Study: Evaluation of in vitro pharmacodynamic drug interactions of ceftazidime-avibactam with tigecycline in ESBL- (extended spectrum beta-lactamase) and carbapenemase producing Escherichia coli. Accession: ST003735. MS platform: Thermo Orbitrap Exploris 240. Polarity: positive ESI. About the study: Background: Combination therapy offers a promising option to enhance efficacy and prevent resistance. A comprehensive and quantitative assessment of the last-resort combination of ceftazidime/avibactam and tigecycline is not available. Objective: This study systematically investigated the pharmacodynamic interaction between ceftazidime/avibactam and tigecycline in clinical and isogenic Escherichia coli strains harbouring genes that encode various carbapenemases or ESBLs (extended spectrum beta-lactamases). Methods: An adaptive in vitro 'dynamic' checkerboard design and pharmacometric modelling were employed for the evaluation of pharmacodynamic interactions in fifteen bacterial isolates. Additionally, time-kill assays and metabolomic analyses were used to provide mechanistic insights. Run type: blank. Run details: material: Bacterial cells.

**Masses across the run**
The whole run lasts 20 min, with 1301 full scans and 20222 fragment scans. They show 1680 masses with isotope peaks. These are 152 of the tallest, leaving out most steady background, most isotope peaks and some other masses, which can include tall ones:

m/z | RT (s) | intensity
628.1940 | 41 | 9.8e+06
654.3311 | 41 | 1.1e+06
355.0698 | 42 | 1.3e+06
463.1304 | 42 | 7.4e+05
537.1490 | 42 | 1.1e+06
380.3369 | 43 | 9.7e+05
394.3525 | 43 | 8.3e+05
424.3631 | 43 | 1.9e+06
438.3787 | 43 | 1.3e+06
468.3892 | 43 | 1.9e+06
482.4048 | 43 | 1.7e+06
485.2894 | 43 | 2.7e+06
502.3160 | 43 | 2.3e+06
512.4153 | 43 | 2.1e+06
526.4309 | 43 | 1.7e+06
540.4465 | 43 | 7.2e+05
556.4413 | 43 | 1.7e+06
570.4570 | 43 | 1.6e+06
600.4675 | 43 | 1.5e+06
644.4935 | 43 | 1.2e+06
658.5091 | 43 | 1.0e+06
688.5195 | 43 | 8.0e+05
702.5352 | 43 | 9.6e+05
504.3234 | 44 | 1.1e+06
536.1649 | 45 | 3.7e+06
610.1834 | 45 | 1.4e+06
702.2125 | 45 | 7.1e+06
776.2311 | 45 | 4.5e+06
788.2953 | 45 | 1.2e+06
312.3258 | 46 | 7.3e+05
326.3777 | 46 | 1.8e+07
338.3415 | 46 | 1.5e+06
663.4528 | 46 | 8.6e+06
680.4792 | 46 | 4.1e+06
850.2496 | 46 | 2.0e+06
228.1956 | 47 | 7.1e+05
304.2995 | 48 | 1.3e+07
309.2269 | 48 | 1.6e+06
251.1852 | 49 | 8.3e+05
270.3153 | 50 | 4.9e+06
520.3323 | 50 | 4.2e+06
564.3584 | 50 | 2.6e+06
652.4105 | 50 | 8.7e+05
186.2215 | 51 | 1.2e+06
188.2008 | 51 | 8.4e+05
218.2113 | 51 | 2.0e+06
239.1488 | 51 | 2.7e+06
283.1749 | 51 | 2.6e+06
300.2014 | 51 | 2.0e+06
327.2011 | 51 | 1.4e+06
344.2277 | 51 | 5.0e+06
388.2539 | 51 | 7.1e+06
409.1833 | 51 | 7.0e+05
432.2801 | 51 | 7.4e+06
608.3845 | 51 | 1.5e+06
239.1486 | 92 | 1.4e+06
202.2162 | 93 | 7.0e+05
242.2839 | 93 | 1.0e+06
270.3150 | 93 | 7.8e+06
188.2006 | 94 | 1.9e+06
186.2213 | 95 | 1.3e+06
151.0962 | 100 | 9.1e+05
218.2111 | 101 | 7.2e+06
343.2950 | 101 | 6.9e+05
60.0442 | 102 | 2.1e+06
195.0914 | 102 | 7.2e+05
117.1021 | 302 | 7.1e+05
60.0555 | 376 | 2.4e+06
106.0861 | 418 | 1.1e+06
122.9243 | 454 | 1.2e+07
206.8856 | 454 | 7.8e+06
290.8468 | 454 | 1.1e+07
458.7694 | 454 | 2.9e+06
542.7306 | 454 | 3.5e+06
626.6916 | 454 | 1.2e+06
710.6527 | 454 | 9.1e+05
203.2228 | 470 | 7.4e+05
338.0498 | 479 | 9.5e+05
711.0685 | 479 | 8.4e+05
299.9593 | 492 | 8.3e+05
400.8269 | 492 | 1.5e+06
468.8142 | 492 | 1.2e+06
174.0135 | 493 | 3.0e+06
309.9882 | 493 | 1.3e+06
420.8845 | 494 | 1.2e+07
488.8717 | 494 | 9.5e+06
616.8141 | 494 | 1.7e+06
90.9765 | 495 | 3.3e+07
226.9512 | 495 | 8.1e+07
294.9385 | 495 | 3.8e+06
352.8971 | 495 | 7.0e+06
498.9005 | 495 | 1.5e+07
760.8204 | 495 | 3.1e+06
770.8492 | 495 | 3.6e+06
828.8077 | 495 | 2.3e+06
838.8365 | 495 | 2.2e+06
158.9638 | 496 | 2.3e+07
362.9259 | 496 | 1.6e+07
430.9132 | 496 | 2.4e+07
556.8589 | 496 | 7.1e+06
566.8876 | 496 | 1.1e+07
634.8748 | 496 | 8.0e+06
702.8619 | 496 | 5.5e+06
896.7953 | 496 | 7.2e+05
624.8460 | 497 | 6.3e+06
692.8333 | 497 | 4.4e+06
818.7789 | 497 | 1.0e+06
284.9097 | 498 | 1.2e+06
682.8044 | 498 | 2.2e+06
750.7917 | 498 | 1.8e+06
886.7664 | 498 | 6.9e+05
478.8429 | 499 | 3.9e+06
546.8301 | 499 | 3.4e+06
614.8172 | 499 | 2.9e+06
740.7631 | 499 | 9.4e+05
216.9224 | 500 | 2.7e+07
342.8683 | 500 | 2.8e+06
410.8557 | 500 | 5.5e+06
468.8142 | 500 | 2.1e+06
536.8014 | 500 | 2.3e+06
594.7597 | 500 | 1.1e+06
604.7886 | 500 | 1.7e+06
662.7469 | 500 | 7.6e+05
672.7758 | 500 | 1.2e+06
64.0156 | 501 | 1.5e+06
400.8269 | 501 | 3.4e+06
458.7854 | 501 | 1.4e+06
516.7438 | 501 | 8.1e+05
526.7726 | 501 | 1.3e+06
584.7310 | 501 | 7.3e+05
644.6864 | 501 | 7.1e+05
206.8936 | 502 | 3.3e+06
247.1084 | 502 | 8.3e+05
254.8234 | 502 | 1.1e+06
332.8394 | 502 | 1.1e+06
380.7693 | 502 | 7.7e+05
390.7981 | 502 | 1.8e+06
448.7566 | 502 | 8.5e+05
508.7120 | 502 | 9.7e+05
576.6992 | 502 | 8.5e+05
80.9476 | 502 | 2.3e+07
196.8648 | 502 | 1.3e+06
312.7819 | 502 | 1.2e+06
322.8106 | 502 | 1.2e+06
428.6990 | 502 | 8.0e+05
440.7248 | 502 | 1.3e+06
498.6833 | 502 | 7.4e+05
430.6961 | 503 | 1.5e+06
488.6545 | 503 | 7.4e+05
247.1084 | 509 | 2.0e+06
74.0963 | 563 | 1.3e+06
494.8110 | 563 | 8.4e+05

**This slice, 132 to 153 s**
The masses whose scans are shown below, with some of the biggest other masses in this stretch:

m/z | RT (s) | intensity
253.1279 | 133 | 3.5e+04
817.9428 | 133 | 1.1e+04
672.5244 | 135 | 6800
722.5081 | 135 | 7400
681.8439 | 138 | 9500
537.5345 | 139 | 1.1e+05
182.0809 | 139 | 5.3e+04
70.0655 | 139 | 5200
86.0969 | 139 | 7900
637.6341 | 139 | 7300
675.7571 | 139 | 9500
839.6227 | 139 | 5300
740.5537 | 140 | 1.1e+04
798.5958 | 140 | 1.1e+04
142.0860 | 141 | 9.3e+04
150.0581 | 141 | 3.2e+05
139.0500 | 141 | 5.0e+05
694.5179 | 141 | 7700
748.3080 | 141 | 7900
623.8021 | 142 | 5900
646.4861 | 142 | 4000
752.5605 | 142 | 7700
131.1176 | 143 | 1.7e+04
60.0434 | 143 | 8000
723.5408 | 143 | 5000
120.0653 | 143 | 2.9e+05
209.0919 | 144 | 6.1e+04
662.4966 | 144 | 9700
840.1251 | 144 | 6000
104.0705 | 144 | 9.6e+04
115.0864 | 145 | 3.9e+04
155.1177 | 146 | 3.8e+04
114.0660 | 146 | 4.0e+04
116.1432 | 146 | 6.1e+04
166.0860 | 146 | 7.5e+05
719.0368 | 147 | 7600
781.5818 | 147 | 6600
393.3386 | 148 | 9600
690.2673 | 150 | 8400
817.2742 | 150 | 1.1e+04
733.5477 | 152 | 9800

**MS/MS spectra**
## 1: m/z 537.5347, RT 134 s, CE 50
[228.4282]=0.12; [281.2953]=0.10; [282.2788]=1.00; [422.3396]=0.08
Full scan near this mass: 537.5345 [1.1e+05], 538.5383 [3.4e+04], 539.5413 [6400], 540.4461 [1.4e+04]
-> C34H69N2O2+; most likely C34H68N2O2 as [M+H]+. No structure assigned. Class: Fatty Acyls.
Assigned peaks:
- 281.2953 C18H37N2+
- 282.2788 C18H36NO+
Structure candidates for C34H68N2O2 [M+H]+, most likely first:
- 40% N-[2-(hexadecanoylamino)ethyl]hexadecanamide, CCCCCCCCCCCCCCCC(=O)NCCNC(=O)CCCCCCCCCCCCCCC
- 6% 2-hexyl-N-[2-(2-hexyldecanoylamino)ethyl]decanamide, CCCCCCCCC(CCCCCC)C(=O)NCCNC(=O)C(CCCCCC)CCCCCCCC
- 54% other

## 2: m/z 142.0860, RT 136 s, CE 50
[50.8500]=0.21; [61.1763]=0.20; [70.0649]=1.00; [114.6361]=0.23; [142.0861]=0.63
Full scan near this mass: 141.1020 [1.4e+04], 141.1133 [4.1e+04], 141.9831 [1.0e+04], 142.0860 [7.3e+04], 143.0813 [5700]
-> Ion formula C7H12NO2+; adduct and structure open. This scan alone may not settle the call.
Assigned peaks:
- 70.0649 C4H8N+ loss of C3H4O2
- 142.0861 C7H12NO2+ precursor
Structure candidates for C7H11NO2 [M+H]+, most likely first:
- 24% CC1OC(=O)C2CCCN12
- 76% other

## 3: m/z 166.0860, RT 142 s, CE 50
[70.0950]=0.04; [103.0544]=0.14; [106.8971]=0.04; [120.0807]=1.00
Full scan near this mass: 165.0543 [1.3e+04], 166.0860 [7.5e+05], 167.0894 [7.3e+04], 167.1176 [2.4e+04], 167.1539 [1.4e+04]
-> C9H12NO2+; most likely C9H11NO2 as [M+H]+. No structure assigned.
Assigned peaks:
- 103.0544 C8H7+ loss of CH5NO2
- 120.0807 C8H10N+ loss of CH2O2
Structure candidates for C9H11NO2 [M+H]+, most likely first:
- 26% Phenylalanine, NC(Cc1ccccc1)C(=O)O
- 4% Atrolactamide, CC(O)(C(N)=O)c1ccccc1
- 70% other

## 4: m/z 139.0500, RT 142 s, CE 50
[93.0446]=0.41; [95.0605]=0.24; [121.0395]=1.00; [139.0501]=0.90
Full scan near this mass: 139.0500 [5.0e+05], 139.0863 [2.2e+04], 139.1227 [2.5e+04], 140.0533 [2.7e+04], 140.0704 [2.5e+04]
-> [M+H]+ of C6H6N2O2, probably Urocanic acid, O=C(O)C=Cc1cnc[nH]1. Class: Azoles.
Assigned peaks:
- 93.0446 C5H5N2+ loss of CH2O2
- 95.0605 C5H7N2+ loss of CO2
- 121.0395 C6H5N2O+ loss of H2O
- 139.0501 C6H7N2O2+ precursor
Structure candidates for C6H6N2O2 [M+H]+, most likely first:
- 81% Urocanic acid, O=C(O)C=Cc1cnc[nH]1
- 19% other

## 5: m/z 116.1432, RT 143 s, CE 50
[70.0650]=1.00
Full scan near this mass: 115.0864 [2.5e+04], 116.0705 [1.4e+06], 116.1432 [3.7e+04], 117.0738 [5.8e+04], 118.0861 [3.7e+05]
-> Ion formula probably C7H18N+. Some main peaks are unassigned, so the spectrum may be mixed. The spectrum may be mixed.

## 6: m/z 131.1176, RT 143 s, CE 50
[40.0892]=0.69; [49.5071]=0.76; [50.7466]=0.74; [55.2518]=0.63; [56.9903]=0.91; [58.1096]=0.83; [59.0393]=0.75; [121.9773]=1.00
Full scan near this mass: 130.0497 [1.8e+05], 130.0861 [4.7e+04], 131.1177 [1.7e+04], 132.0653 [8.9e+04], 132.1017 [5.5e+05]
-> Ion formula C6H15N2O+; adduct and structure open. This scan alone may not settle the call. Some main peaks are unassigned, so the spectrum may be mixed.

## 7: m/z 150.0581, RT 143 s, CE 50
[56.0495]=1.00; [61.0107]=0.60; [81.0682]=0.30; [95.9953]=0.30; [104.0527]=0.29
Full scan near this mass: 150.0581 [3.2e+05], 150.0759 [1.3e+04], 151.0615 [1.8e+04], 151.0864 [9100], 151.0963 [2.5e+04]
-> C5H12NO2S+; most likely C5H11NO2S as [M+H]+. No structure assigned.
Assigned peaks:
- 56.0495 C3H6N+ loss of C2H6O2S
- 61.0107 C2H5S+ loss of C3H7NO2
- 104.0527 C4H10NS+ loss of CH2O2
Structure candidates for C5H11NO2S [M+H]+, most likely first:
- 32% Methionine, CSCCC(N)C(=O)O
- 68% other

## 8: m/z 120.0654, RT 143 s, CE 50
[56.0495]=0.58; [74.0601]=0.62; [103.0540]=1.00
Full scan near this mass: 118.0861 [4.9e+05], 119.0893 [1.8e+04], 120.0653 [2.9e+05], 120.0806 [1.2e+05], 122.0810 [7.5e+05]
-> C4H10NO3+; most likely C4H9NO3 as [M+H]+. No structure assigned. Class: Carboxylic acids and derivatives.
Assigned peaks:
- 56.0495 C3H6N+ loss of CH2O2 + H2O
- 74.0601 C3H8NO+ loss of CH2O2
Structure candidates for C4H9NO3 [M+H]+, most likely first:
- 33% threonine, CC(O)C(N)C(=O)O
- 6% Homoserine, NC(CCO)C(=O)O
- 61% other

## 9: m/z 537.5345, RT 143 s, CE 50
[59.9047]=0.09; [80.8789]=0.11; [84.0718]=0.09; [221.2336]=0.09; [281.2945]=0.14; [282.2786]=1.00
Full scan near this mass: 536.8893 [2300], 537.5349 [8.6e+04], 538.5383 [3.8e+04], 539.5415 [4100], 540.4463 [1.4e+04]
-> Ion formula C34H69N2O2+; adduct and structure open.
Assigned peaks:
- 281.2945 C18H37N2+
- 282.2786 C18H36NO+
Structure candidates for C34H68N2O2 [M+H]+, most likely first:
- 43% N-[2-(hexadecanoylamino)ethyl]hexadecanamide, CCCCCCCCCCCCCCCC(=O)NCCNC(=O)CCCCCCCCCCCCCCC
- 7% 2-hexyl-N-[2-(2-hexyldecanoylamino)ethyl]decanamide, CCCCCCCCC(CCCCCC)C(=O)NCCNC(=O)C(CCCCCC)CCCCCCCC
- 50% other

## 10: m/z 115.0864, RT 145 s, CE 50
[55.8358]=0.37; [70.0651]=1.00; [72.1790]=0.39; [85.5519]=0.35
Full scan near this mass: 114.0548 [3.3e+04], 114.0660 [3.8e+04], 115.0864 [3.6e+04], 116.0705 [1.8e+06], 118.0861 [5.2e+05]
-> Ion formula C5H11N2O+; adduct and structure open. This scan alone may not settle the call. Some main peaks are unassigned, so the spectrum may be mixed.

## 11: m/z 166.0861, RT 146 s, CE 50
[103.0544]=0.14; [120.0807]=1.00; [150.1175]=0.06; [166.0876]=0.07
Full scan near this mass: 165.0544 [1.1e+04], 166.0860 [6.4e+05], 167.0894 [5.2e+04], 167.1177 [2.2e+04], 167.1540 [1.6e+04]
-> C9H12NO2+; most likely C9H11NO2 as [M+H]+. No structure assigned.
Assigned peaks:
- 103.0544 C8H7+ loss of CH5NO2
- 120.0807 C8H10N+ loss of CH2O2
- 166.0876 C9H12NO2+ precursor
Structure candidates for C9H11NO2 [M+H]+, most likely first:
- 26% Phenylalanine, NC(Cc1ccccc1)C(=O)O
- 74% other

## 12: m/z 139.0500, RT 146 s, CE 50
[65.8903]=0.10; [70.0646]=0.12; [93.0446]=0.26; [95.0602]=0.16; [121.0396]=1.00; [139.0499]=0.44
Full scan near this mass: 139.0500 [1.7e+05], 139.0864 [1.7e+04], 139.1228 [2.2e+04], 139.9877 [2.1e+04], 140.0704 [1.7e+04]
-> [M+H]+ of C6H6N2O2, probably Urocanic acid, O=C(O)C=Cc1cnc[nH]1. Class: Azoles.
Assigned peaks:
- 93.0446 C5H5N2+ loss of CH2O2
- 95.0602 C5H7N2+ loss of CO2
- 121.0396 C6H5N2O+ loss of H2O
- 139.0499 C6H7N2O2+ precursor
Structure candidates for C6H6N2O2 [M+H]+, most likely first:
- 80% Urocanic acid, O=C(O)C=Cc1cnc[nH]1
- 20% other

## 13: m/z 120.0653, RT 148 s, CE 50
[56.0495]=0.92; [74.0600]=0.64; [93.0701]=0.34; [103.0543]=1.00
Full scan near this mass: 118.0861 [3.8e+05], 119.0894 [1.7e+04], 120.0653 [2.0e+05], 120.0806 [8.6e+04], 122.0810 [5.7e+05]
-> Ion formula C4H10NO3+; adduct and structure open. Class: Carboxylic acids and derivatives.
Assigned peaks:
- 56.0495 C3H6N+ loss of CH2O2 + H2O
- 74.0600 C3H8NO+ loss of CH2O2

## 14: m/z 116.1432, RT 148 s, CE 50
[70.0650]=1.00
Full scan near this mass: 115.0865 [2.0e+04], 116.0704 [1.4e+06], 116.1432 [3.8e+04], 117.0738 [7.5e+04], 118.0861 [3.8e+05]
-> Ion formula probably C7H18N+. Some main peaks are unassigned, so the spectrum may be mixed. The spectrum may be mixed.

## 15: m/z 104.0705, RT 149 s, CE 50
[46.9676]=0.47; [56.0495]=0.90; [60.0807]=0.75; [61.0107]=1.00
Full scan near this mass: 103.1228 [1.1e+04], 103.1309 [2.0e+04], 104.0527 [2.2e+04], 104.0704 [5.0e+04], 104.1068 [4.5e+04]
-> C4H10NO2+; most likely C4H9NO2 as [M+H]+. No structure assigned. The spectrum may be mixed.
Assigned peaks:
- 56.0495 C3H6N+ loss of CH4O2
- 60.0807 C3H10N+ loss of CO2

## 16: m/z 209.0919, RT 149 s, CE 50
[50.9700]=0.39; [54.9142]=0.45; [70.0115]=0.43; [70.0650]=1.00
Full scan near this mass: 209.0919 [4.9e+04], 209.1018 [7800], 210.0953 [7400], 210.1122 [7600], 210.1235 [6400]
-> Ion formula C10H13N2O3+; adduct and structure open. This scan alone may not settle the call. Some main peaks are unassigned, so the spectrum may be mixed.

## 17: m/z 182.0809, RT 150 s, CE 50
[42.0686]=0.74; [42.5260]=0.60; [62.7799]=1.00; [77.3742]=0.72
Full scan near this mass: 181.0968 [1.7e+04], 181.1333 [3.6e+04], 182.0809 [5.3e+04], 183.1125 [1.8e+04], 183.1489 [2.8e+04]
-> Ion formula C9H12NO3+; adduct and structure open. This scan alone may not settle the call. Some main peaks are unassigned, so the spectrum may be mixed.

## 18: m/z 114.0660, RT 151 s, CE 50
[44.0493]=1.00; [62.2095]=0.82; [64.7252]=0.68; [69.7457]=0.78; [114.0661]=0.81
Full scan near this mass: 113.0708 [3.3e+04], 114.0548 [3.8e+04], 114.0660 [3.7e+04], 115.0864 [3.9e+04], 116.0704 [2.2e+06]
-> Ion formula C4H8N3O+; adduct and structure open. This scan alone may not settle the call. The spectrum may be mixed.

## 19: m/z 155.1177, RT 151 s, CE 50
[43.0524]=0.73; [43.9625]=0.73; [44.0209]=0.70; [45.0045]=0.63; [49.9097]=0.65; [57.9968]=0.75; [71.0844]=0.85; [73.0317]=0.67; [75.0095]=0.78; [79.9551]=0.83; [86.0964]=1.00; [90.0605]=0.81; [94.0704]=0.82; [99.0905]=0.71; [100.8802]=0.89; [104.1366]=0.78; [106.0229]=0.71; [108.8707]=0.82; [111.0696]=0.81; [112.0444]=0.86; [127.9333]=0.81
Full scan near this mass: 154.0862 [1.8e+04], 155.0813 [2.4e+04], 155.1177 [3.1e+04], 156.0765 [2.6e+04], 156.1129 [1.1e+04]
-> Ion formula C8H15N2O+; adduct and structure open. This scan alone may not settle the call. Some main peaks are unassigned, so the spectrum may be mixed.

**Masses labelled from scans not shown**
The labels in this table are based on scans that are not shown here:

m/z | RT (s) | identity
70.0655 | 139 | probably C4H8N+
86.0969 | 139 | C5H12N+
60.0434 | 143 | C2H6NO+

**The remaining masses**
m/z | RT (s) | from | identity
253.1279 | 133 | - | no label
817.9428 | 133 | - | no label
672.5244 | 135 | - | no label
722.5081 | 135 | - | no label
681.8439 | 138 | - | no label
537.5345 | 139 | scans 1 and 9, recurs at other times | probably C34H68N2O2 [M+H]+ (perhaps background, or a peak's tail)
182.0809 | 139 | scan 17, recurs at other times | probably C9H12NO3+ (the spectrum may be mixed) (perhaps background, or a peak's tail)
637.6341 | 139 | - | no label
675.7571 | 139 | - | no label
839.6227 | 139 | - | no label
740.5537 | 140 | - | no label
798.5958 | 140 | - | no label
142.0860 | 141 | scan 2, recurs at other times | probably C7H12NO2+ (perhaps background, or a peak's tail)
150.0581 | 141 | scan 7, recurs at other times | probably C5H11NO2S [M+H]+ (perhaps background, or a peak's tail)
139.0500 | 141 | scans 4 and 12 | likely Urocanic acid, C6H6N2O2 [M+H]+
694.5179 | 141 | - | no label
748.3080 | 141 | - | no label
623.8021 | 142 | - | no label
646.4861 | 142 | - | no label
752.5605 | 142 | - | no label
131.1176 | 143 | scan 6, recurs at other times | probably C6H15N2O+ (the spectrum may be mixed) (perhaps background, or a peak's tail)
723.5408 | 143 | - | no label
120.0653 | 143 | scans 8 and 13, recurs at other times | probably C4H9NO3 [M+H]+ (perhaps background, or a peak's tail)
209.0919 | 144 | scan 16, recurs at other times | probably C10H13N2O3+ (the spectrum may be mixed) (perhaps background, or a peak's tail)
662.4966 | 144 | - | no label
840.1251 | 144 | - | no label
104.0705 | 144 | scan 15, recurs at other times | probably C4H9NO2 [M+H]+ (the spectrum may be mixed) (perhaps background, or a peak's tail)
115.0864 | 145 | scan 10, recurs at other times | probably C5H11N2O+ (the spectrum may be mixed) (perhaps background, or a peak's tail)
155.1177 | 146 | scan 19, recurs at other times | probably C8H15N2O+ (the spectrum may be mixed) (perhaps background, or a peak's tail)
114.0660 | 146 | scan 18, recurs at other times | probably C4H8N3O+ (the spectrum may be mixed) (perhaps background, or a peak's tail)
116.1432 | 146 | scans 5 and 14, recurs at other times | tentatively C7H18N+ (the spectrum may be mixed) (perhaps background, or a peak's tail)
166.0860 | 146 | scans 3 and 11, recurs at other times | probably C9H11NO2 [M+H]+ (perhaps background, or a peak's tail)
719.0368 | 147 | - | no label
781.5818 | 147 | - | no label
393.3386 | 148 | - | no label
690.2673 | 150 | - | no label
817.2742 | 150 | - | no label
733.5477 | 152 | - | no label